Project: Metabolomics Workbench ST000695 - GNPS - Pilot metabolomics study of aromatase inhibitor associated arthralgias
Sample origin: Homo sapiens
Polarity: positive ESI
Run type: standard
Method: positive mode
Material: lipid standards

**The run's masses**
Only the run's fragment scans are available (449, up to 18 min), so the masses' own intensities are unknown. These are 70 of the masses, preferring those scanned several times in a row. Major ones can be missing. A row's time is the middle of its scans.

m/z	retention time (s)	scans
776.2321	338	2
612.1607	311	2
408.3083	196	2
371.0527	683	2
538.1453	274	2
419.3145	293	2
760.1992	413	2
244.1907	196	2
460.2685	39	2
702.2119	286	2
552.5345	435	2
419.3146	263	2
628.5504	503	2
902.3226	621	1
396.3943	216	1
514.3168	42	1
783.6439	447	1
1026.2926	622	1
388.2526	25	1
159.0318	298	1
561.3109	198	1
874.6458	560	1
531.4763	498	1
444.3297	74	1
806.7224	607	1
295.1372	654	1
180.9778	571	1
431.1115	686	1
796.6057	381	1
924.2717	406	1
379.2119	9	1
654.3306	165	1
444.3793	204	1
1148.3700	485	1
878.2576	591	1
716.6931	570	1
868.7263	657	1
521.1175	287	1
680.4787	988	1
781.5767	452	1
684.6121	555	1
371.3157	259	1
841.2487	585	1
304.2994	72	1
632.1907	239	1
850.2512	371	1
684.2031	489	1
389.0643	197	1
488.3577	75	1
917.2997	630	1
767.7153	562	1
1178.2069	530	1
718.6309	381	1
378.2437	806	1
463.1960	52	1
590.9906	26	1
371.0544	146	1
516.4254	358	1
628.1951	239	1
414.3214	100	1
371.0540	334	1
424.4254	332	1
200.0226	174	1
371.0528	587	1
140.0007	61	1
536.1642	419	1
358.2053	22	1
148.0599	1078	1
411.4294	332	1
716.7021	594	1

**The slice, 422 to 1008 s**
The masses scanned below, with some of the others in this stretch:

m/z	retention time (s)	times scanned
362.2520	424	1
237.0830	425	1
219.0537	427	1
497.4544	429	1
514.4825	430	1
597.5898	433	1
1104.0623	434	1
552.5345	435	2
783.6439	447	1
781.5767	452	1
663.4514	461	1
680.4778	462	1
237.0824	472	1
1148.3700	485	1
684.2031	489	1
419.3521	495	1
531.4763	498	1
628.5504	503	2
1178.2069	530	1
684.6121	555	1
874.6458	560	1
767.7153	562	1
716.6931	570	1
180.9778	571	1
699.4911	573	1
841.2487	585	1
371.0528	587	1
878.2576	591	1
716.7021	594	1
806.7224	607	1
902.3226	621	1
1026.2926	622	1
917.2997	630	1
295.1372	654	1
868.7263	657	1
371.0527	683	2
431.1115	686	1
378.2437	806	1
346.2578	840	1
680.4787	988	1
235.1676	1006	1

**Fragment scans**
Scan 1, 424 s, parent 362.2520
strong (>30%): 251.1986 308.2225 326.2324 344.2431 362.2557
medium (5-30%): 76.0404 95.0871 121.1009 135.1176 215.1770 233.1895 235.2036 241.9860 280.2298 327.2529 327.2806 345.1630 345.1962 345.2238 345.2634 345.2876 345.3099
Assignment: Losses from the precursor: H2O to 344.2431, 2 H2O to 326.2324, 3 H2O to 308.2225. By mass alone: 135.1176 C10H15+, 121.1009 C9H13+, 76.0404 C2H6NO2+.

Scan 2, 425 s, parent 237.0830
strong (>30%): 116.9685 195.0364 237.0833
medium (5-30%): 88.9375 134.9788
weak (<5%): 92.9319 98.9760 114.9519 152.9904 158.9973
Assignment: Reads as inorganic or metal-containing ion.

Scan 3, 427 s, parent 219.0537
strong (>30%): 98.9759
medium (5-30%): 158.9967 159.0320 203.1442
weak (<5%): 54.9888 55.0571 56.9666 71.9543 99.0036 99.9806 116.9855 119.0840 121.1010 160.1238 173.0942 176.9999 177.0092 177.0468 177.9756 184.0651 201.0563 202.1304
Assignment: Reads as metal adduct ion.

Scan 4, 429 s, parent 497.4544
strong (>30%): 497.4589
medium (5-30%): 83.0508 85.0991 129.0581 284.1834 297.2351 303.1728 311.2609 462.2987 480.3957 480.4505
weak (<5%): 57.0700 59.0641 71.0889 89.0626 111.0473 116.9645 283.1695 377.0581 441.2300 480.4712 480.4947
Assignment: Best ion formula, uncertain: C31H61O4+. The call may need more than this one scan.

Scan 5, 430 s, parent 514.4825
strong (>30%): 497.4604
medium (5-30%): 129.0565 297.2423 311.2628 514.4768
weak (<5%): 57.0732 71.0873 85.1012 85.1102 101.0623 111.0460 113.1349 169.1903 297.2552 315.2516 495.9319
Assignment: Formula candidates: C31H64NO4+, score 0.39.

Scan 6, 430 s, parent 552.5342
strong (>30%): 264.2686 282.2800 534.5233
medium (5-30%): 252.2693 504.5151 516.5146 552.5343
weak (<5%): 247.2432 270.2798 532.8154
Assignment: Level 3: Cer 18:1;O2/17:0 | C35H69NO3 | [M+H]+.
Peak assignments: 252.2693 = C17H34N+ | 264.2686 = C18H34N+ | 270.2798 = C17H36NO+ | 282.2800 = C18H36NO+ | 504.5151 = C34H66NO+ (loss of CH4O2) | 516.5146 = C35H66NO+ (loss of 2 H2O) | 534.5233 = C35H68NO2+ (loss of H2O) | 552.5343 = C35H70NO3+ precursor

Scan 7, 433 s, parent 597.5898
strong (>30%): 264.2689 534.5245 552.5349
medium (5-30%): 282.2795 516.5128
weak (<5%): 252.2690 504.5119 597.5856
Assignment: Likely the lipid Cer 37:1;O2 (C37H73NO3, [M+NH4]+).
Peak assignments: 252.2690 = C17H34N+ | 264.2689 = C18H34N+ | 282.2795 = C18H36NO+ | 516.5128 = C35H66NO+ | 534.5245 = C35H68NO2+ | 552.5349 = C35H70NO3+ (loss of C2H7N)

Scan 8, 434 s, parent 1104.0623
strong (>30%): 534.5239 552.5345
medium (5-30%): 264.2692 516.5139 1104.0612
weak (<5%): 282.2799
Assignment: Comes out with scan 6, and the two masses fit one molecule, C35H69NO3, as [M+H]+ there and [2M+H]+ here. The ion is then C70H139N2O6+.

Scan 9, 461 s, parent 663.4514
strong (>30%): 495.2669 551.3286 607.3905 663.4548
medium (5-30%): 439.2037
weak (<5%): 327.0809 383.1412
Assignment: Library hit: Tris(2,4-di-tert-butylphenyl)phosphate; C42H63O4P; [M+H]+; CC(C)(C)c1ccc(OP(=O)(Oc2ccc(C(C)(C)C)cc2C(C)(C)C)Oc2ccc(C(C)(C)C)cc2C(C)(C)C)c(C(C)(C)C)c1. No standard was run, so an isomer is possible.
Peak assignments: 383.1412 = C22H24O4P+ | 439.2037 = C26H32O4P+ | 495.2669 = C30H40O4P+ (loss of C12H24) | 551.3286 = C34H48O4P+ (loss of C8H16) | 607.3905 = C38H56O4P+ (loss of C4H8) | 663.4548 = C42H64O4P+ precursor

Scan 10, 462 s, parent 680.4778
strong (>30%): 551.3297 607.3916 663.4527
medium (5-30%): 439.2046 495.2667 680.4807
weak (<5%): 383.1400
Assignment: Elutes with scan 9, and together they fit one molecule, C42H63O4P, as [M+H]+ there and [M+NH4]+ here. Likely Tris(2,4-di-tert-butylphenyl)phosphate, CC(C)(C)c1ccc(OP(=O)(Oc2ccc(C(C)(C)C)cc2C(C)(C)C)Oc2ccc(C(C)(C)C)cc2C(C)(C)C)c(C(C)(C)C)c1 or a close isomer (C42H63O4P, [M+NH4]+). Likely class: Organic phosphoric acids and derivatives.
Structure candidates for C42H63O4P [M+NH4]+, most likely first: Tris(2,4-di-tert-butylphenyl)phosphate, CC(C)(C)c1ccc(OP(=O)(Oc2ccc(C(C)(C)C)cc2C(C)(C)C)Oc2ccc(C(C)(C)C)cc2C(C)(C)C)c(C(C)(C)C)c1 0.37 | tris(3,5-ditert-butylphenyl) phosphate, CC(C)(C)c1cc(OP(=O)(Oc2cc(C(C)(C)C)cc(C(C)(C)C)c2)Oc2cc(C(C)(C)C)cc(C(C)(C)C)c2)cc(C(C)(C)C)c1 0.04 | other 0.59
Peak assignments: 439.2046 = C26H32O4P+ | 495.2667 = C30H40O4P+ (loss of C12H27N) | 551.3297 = C34H48O4P+ (loss of C8H19N) | 607.3916 = C38H56O4P+ (loss of C4H11N) | 663.4527 = C42H64O4P+ (loss of NH3) | 680.4807 = C42H67NO4P+ precursor

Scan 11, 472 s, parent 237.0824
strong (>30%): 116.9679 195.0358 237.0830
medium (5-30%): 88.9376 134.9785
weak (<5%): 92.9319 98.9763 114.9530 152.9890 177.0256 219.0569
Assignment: Reads as inorganic or metal-containing ion.

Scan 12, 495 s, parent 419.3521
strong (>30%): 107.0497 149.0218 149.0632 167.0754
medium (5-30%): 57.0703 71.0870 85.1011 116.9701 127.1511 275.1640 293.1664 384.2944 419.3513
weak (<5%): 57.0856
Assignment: Best ion formula, uncertain: C27H47O3+. Possibly formed in the source.

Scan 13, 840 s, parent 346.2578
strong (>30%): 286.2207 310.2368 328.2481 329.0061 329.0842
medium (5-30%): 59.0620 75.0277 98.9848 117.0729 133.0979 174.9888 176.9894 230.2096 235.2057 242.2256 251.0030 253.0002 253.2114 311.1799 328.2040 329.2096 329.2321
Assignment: Losses from the precursor: H2O to 328.2481, 2 H2O to 310.2368.

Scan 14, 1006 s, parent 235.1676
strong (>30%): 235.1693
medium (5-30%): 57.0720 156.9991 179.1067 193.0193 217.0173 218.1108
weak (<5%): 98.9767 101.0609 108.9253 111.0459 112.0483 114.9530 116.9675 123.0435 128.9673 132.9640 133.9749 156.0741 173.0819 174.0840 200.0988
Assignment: Losses from the precursor: C4H8 to 179.1067. By mass alone: 101.0609 C5H9O2+.

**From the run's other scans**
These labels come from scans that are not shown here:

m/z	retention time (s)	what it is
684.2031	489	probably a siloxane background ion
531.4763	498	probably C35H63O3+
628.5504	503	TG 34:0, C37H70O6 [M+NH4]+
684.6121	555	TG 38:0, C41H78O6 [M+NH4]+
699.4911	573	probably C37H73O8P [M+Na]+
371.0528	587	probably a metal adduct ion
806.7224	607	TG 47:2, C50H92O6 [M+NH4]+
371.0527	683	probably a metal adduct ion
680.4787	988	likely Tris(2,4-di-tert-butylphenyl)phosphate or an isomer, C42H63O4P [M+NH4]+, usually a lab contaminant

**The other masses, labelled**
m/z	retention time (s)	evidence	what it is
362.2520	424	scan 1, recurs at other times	unassigned (perhaps background, or a peak's tail)
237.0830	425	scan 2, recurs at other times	probably an inorganic or metal-containing ion (perhaps background, or a peak's tail)
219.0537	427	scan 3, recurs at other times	probably a metal adduct ion (perhaps background, or a peak's tail)
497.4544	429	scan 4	tentatively C31H61O4+
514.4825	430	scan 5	unassigned
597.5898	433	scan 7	likely Cer 37:1;O2, C37H73NO3 [M+NH4]+
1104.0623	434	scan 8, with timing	probably [2M+H]+ of the molecule that gives 552.5345 (Cer 18:1;O2/17:0)
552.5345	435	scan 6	Cer 18:1;O2/17:0, C35H69NO3 [M+H]+
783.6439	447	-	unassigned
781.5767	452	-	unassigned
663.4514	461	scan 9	putatively Tris(2,4-di-tert-butylphenyl)phosphate, C42H63O4P [M+H]+, usually a lab contaminant
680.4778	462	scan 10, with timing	probably [M+NH4]+ of the molecule that gives 663.4514 (putatively Tris(2,4-di-tert-butylphenyl)phosphate), usually a lab contaminant
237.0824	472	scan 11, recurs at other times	probably an inorganic or metal-containing ion (perhaps background, or a peak's tail)
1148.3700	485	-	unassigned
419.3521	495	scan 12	tentatively C27H47O3+
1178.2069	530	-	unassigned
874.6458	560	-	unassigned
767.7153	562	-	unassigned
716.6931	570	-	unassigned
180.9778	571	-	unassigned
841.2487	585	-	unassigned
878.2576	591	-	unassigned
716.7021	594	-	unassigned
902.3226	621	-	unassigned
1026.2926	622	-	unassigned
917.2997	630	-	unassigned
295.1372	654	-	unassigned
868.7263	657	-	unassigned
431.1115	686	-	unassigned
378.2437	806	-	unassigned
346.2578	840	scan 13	unassigned
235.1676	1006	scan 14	unassigned

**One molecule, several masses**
- At 435 s, 2 masses probably come from one molecule, Cer 18:1;O2/17:0 (C35H69NO3): 552.5345 [M+H]+ and 1104.0623 [2M+H]+.
- At 461 s, 2 masses probably come from one molecule, putatively Tris(2,4-di-tert-butylphenyl)phosphate (C42H63O4P), usually a lab contaminant: 663.4514 [M+H]+ and 680.4778 [M+NH4]+.